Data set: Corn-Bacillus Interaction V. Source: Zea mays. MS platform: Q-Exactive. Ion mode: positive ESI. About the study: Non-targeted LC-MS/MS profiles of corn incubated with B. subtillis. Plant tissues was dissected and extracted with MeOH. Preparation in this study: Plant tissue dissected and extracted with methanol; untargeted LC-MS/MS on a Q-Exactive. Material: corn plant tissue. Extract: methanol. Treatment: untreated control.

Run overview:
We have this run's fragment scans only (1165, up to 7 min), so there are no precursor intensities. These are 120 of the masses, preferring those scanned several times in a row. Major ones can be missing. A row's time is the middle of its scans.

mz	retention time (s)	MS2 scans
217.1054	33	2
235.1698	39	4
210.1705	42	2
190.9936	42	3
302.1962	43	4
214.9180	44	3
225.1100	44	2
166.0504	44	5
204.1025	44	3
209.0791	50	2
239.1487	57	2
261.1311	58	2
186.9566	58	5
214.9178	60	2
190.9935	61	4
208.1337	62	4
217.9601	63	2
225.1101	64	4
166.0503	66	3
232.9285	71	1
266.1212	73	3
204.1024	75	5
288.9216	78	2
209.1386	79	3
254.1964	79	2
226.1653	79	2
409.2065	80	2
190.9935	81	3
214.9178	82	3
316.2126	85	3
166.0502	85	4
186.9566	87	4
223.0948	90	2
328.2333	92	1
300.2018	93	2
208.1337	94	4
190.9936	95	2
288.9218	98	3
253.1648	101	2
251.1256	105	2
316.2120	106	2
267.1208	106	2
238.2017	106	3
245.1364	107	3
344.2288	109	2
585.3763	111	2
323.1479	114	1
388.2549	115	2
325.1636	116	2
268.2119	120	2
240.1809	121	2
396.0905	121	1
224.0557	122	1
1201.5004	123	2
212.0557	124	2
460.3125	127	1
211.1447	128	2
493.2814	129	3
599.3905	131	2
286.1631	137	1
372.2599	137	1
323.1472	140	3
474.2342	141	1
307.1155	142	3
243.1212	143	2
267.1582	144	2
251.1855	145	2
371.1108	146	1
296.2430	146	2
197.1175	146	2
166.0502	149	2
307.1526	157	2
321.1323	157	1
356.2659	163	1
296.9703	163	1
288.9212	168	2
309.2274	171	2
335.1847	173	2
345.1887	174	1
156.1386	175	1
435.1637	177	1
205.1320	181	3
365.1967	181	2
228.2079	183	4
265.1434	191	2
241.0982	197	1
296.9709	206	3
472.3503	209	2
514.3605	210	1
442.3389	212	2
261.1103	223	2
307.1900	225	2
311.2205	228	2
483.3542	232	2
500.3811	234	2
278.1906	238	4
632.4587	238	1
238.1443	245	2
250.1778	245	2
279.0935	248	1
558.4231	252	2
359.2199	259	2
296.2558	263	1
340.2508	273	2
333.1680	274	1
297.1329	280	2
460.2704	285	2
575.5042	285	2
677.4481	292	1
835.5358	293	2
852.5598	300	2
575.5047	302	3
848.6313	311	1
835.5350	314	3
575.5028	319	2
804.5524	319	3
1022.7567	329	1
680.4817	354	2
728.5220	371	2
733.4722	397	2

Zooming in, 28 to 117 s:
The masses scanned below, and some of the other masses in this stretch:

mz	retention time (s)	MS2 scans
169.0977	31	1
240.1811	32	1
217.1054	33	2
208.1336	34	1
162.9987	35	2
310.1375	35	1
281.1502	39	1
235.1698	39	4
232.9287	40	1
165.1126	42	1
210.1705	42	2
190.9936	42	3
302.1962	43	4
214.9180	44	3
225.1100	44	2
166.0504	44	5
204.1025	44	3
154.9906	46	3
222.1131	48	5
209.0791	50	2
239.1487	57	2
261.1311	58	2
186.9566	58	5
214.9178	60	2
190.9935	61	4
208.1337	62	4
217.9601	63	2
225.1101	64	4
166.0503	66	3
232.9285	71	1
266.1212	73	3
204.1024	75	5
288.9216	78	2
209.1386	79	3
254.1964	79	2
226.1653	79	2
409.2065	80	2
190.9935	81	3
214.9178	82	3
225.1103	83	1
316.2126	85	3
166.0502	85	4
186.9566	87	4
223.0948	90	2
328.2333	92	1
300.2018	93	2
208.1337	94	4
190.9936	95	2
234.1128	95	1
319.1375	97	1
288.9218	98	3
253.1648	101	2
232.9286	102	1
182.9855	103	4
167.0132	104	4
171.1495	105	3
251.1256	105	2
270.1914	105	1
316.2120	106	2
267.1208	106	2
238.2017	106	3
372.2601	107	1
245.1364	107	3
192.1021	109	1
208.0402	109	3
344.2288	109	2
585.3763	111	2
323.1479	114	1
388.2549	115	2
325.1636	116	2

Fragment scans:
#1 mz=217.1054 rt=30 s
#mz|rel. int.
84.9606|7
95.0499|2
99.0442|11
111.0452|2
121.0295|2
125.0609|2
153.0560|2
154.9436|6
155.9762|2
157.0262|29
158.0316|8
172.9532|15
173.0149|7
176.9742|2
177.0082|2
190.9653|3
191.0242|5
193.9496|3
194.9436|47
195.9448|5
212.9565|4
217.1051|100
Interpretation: Reads as inorganic or metal-containing ion. This scan alone may not settle the call.

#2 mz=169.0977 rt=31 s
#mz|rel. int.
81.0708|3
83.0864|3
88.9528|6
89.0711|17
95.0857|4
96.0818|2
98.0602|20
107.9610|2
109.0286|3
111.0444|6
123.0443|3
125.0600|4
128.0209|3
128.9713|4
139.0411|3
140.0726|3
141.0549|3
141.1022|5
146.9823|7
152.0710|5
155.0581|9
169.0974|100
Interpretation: Ion C8H13N2O2+, likely [M+H]+ of C8H12N2O2; structure open.
Peaks: m/z 81.0708 C6H9+ (C2H4N2O2 lost) | m/z 83.0864 C6H11+ (C2H2N2O2 lost) | m/z 89.0711 C3H9N2O+ (C5H4O lost) | m/z 95.0857 C7H11+ (CH2N2O2 lost) | m/z 96.0818 C6H10N+ (C2H3NO2 lost) | m/z 98.0602 C5H8NO+ (C3H5NO lost) | m/z 109.0286 C6H5O2+ (C2H8N2 lost) | m/z 111.0444 C6H7O2+ (C2H6N2 lost) | m/z 123.0443 C7H7O2+ (CH6N2 lost) | m/z 125.0600 C7H9O2+ (CH4N2 lost) | m/z 141.1022 C7H13N2O+ (CO lost) | m/z 152.0710 C8H10NO2+ (NH3 lost) | m/z 169.0974 C8H13N2O2+ precursor

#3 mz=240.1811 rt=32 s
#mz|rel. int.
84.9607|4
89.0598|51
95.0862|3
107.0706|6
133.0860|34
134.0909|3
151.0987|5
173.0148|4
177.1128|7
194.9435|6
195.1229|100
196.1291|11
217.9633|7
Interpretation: Likely 3,6,9,12-Tetraoxatetradecan-1-ol, CCOCCOCCOCCOCCO (C10H22O5, [M+NH4]+). Likely class: Organooxygen compounds.
Candidates for C10H22O5 [M+NH4]+, with the chance of each: 3,6,9,12-Tetraoxatetradecan-1-ol, CCOCCOCCOCCOCCO (72%) | not listed (28%)
Peaks: m/z 89.0598 C4H9O2+ | m/z 107.0706 C4H11O3+ | m/z 177.1128 C8H17O4+ | m/z 195.1229 C8H19O5+ (C2H7N lost)

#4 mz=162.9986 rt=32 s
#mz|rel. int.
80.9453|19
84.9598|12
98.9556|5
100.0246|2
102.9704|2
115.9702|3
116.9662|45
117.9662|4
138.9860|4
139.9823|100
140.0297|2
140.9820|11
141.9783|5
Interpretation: Reads as inorganic or metal-containing ion.

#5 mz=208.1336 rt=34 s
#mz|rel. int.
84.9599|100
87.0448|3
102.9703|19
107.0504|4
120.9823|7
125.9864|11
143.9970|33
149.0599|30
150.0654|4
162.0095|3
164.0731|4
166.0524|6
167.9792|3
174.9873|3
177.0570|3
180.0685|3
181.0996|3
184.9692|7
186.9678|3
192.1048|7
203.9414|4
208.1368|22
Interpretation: Tentative composition C12H18NO2+. Some main peaks are unassigned, so the spectrum may be mixed.

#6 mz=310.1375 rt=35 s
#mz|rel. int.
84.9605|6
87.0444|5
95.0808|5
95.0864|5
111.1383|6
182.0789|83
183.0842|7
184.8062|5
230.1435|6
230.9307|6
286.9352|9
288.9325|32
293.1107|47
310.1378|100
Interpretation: Tentative composition C12H21N3NaO5+. Another ion of the same compound would help confirm this.
Peaks: m/z 87.0444 C4H7O2+ | m/z 95.0864 C7H11+ | m/z 182.0789 C7H13NNaO3+ | m/z 293.1107 C12H18N2NaO5+ (NH3 lost) | m/z 310.1378 C12H21N3NaO5+ precursor

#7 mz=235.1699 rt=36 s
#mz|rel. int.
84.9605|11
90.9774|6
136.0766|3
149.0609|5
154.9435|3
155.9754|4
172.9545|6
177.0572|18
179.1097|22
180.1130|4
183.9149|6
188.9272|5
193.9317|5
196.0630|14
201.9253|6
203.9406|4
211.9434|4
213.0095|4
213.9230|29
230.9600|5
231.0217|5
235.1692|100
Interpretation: Tentative composition C15H23O2+. This scan alone may not settle the call.

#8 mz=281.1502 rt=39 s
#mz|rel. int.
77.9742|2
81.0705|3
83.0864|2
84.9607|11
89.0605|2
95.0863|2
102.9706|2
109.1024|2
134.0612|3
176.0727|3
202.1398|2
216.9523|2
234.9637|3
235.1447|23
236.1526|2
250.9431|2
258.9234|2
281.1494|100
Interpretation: Ion C14H21N2O4+, likely [M+H]+ of C14H20N2O4; structure open. This scan alone may not settle the call.
Peaks: m/z 81.0705 C6H9+ | m/z 83.0864 C6H11+ | m/z 95.0863 C7H11+ | m/z 235.1447 C13H19N2O2+ (CH2O2 lost) | m/z 236.1526 C13H20N2O2+• | m/z 281.1494 C14H21N2O4+ precursor

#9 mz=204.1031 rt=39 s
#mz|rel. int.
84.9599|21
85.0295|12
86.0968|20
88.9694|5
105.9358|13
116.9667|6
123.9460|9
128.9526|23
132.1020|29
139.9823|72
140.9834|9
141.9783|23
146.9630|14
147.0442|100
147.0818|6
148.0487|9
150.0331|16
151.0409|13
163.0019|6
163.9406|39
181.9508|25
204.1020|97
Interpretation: Tentative composition C12H14NO2+.

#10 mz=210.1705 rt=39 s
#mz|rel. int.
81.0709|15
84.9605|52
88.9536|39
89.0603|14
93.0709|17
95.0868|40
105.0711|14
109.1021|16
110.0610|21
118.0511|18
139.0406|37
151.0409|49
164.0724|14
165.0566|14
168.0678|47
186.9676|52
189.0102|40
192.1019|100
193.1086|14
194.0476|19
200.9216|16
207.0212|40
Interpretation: No annotation.

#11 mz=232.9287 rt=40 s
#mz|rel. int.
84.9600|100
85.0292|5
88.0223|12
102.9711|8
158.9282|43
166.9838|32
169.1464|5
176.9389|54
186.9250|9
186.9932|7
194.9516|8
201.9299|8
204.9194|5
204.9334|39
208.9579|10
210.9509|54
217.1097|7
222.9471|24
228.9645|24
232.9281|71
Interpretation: Reads as inorganic or metal-containing ion.

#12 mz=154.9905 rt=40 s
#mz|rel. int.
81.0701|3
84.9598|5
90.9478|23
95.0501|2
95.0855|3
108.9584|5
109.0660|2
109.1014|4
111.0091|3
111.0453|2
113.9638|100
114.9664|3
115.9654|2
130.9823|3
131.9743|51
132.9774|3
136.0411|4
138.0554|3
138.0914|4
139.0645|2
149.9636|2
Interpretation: Reads as inorganic or metal-containing ion.

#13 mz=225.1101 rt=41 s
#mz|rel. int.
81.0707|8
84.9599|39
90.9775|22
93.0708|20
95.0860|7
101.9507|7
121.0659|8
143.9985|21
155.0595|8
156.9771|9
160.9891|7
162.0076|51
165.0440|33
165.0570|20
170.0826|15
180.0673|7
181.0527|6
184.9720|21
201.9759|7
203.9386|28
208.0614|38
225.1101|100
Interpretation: Tentative composition C10H18NaO4+. Some main peaks are unassigned, so the spectrum may be mixed.

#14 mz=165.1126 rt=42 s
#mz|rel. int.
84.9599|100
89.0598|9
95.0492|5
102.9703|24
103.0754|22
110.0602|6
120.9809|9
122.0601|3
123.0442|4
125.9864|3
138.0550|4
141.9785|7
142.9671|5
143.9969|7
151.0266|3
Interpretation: Ion formula C7H17O4+; adduct and structure open. Some main peaks are unassigned, so the spectrum may be mixed.

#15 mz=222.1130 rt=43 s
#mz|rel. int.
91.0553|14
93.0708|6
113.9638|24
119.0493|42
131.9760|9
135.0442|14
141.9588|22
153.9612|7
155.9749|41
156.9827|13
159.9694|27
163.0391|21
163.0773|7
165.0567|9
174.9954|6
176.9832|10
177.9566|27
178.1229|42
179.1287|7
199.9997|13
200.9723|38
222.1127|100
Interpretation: Ion formula C12H16NO3+; adduct and structure open.

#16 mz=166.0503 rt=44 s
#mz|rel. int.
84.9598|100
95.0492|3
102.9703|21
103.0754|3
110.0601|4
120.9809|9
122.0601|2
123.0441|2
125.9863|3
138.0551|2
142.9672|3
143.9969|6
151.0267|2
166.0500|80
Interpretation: Reads as calcium adduct ion (CaC2H12N3O3+).

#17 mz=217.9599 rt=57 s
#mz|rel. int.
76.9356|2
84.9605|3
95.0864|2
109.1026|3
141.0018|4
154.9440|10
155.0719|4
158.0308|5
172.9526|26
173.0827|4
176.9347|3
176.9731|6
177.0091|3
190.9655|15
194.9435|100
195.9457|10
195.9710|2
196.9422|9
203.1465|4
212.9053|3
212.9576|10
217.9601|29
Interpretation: Reads as inorganic or metal-containing ion.

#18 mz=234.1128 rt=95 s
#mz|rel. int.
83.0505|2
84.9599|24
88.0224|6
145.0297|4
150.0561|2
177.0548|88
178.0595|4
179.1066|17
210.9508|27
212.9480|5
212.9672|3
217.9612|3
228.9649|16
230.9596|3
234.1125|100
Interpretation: Ion formula C13H16NO3+; adduct and structure open.
Peaks: m/z 177.0548 C10H9O3+ (C3H7N lost) | m/z 179.1066 C11H15O2+ (C2HNO lost) | m/z 234.1125 C13H16NO3+ precursor

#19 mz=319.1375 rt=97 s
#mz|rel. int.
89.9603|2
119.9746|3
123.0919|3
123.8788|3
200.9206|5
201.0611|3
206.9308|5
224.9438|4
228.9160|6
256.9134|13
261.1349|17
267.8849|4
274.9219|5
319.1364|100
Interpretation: Tentative composition C12H24NaO8+. This scan alone may not settle the call.

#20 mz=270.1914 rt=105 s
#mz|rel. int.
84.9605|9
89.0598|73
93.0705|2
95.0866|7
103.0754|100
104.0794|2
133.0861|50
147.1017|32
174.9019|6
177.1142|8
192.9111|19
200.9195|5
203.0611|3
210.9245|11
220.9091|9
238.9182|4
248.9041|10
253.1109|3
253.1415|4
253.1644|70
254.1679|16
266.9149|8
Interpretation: Likely 2,5,8,11,14-Pentaoxahexadecan-16-ol, COCCOCCOCCOCCOCCO (C11H24O6, [M+NH4]+). Likely class: Organooxygen compounds.
Candidates for C11H24O6 [M+NH4]+, with the chance of each: 2,5,8,11,14-Pentaoxahexadecan-16-ol, COCCOCCOCCOCCOCCO (79%) | not listed (21%)
Peaks: m/z 89.0598 C4H9O2+ | m/z 103.0754 C5H11O2+ | m/z 133.0861 C6H13O3+ | m/z 147.1017 C7H15O3+ | m/z 253.1644 C11H25O6+ (NH3 lost)

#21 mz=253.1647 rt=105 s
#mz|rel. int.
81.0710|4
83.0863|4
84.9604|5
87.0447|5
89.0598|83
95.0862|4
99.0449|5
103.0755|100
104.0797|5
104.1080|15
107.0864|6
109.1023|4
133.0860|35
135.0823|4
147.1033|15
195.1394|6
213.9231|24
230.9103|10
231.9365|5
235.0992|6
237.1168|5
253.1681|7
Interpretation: Appears at about the same time as scan 20, and the two masses fit one molecule, C11H24O6, as [M+NH4]+ there and [M+H]+ here. That would make the ion C11H25O6+.
Peaks: m/z 83.0863 C6H11+ | m/z 87.0447 C4H7O2+ | m/z 89.0598 C4H9O2+ | m/z 99.0449 C5H7O2+ | m/z 103.0755 C5H11O2+ | m/z 107.0864 C8H11+ | m/z 133.0860 C6H13O3+

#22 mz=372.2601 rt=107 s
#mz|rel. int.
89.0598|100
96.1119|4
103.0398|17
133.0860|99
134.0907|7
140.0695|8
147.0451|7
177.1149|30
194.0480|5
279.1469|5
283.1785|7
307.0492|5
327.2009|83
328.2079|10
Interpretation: Ion formula C16H38NO8+; adduct and structure open. Likely class: Organooxygen compounds.
Peaks: m/z 89.0598 C4H9O2+ | m/z 103.0398 C4H7O3+ | m/z 133.0860 C6H13O3+ | m/z 147.0451 C9H7O2+ | m/z 177.1149 C11H15NO+• | m/z 327.2009 C14H31O8+ (C2H7N lost)

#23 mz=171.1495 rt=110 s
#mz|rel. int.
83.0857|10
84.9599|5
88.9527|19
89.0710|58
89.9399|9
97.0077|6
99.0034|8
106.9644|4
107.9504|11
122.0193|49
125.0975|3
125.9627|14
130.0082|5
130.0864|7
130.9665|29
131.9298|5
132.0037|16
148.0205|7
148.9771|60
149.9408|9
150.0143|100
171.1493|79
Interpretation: Tentative composition C9H19N2O+. The call may need more than this one scan. Some main peaks are unassigned, so the spectrum may be mixed.

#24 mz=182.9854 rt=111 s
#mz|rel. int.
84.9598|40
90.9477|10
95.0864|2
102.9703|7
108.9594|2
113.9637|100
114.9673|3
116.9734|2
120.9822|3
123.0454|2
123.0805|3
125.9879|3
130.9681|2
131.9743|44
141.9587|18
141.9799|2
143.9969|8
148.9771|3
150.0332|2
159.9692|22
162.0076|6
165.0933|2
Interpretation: Reads as inorganic or metal-containing ion.

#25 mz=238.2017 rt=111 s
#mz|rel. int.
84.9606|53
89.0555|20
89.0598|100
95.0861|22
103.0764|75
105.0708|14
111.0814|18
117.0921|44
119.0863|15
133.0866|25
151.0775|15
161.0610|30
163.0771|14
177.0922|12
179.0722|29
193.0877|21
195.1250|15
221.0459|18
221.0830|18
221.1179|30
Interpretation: Tentative composition C11H28NO4+. The call may need more than this one scan.

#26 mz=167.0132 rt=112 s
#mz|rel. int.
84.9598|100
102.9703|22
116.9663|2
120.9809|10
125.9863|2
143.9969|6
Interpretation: Reads as inorganic or metal-containing ion.

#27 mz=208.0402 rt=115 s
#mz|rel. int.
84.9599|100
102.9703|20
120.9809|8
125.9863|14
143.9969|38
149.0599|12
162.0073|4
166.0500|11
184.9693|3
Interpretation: Reads as calcium adduct ion (CaC7H10N3O2+). This scan alone may not settle the call.

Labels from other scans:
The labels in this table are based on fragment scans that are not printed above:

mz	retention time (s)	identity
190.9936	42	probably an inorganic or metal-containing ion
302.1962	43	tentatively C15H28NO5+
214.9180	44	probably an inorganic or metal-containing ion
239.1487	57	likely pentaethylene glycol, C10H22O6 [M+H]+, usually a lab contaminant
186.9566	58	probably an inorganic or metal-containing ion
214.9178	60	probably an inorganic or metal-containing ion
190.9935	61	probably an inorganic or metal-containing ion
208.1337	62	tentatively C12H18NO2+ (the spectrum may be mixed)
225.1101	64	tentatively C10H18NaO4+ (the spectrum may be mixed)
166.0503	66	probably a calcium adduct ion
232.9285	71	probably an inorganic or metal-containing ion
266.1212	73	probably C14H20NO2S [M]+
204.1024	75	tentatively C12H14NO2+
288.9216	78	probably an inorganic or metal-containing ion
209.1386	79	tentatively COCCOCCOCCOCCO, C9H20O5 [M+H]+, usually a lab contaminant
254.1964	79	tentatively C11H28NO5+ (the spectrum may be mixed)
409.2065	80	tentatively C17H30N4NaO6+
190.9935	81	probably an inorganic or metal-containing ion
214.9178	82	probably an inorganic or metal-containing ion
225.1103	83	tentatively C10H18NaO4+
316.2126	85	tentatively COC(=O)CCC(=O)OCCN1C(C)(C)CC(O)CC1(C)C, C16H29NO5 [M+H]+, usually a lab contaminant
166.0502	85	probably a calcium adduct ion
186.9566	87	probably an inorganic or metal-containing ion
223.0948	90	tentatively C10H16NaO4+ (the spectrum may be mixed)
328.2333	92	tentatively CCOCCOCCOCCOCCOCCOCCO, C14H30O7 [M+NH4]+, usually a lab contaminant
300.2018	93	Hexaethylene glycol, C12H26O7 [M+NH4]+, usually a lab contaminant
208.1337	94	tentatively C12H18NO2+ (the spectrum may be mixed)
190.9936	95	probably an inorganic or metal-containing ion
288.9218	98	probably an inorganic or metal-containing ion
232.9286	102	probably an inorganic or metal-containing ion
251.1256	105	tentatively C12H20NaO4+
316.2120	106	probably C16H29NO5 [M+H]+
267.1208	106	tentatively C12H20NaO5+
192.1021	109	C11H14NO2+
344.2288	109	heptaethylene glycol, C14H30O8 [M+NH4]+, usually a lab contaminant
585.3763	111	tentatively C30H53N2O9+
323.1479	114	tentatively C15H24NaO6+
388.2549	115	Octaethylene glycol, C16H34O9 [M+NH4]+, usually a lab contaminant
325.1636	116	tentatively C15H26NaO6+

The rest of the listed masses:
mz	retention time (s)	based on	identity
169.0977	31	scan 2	probably C8H12N2O2 [M+H]+
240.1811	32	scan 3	likely 3,6,9,12-Tetraoxatetradecan-1-ol, C10H22O5 [M+NH4]+, usually a lab contaminant
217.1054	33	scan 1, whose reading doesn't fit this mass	unknown
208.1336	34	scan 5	tentatively C12H18NO2+ (the spectrum may be mixed)
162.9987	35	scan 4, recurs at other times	probably an inorganic or metal-containing ion (perhaps background, or a peak's tail)
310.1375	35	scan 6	tentatively C12H21N3NaO5+
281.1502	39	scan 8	probably C14H20N2O4 [M+H]+
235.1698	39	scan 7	tentatively C15H23O2+
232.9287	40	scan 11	probably an inorganic or metal-containing ion
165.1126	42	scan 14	probably C7H17O4+ (the spectrum may be mixed)
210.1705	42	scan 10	unknown
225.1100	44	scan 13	tentatively C10H18NaO4+ (the spectrum may be mixed)
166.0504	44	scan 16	probably a calcium adduct ion
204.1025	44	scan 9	tentatively C12H14NO2+
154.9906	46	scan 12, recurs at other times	probably an inorganic or metal-containing ion (perhaps background, or a peak's tail)
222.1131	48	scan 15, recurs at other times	probably C12H16NO3+ (perhaps background, or a peak's tail)
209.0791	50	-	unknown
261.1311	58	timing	probably [M+Na]+ of the molecule that gives 239.1487 (likely pentaethylene glycol), usually a lab contaminant
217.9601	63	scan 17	probably an inorganic or metal-containing ion
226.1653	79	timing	probably [M+NH4]+ of the molecule that gives 209.1386 (tentatively COCCOCCOCCOCCO), usually a lab contaminant
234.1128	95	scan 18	C13H16NO3+
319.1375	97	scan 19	tentatively C12H24NaO8+
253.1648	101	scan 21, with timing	probably [M+H]+ of the molecule that gives 270.1914 (likely 2,5,8,11,14-Pentaoxahexadecan-16-ol), usually a lab contaminant
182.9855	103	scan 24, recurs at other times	probably an inorganic or metal-containing ion (perhaps background, or a peak's tail)
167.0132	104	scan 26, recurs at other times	probably an inorganic or metal-containing ion (perhaps background, or a peak's tail)
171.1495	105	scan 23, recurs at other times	tentatively C9H19N2O+ (the spectrum may be mixed) (perhaps background, or a peak's tail)
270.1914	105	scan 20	likely 2,5,8,11,14-Pentaoxahexadecan-16-ol, C11H24O6 [M+NH4]+, usually a lab contaminant
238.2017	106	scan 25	tentatively C11H28NO4+
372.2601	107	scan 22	C16H38NO8+
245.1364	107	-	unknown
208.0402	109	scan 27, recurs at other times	probably a calcium adduct ion (perhaps background, or a peak's tail)

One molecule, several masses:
- At 57 s, 2 masses probably come from one molecule, likely pentaethylene glycol (C10H22O6), usually a lab contaminant: 239.1487 [M+H]+ and 261.1311 [M+Na]+.
- At 79 s, 2 masses probably come from one molecule, tentatively COCCOCCOCCOCCO (C9H20O5), usually a lab contaminant: 209.1386 [M+H]+ and 226.1653 [M+NH4]+.
- At 105 s, 2 masses probably come from one molecule, likely 2,5,8,11,14-Pentaoxahexadecan-16-ol (C11H24O6), usually a lab contaminant: 270.1914 [M+NH4]+ and 253.1648 [M+H]+.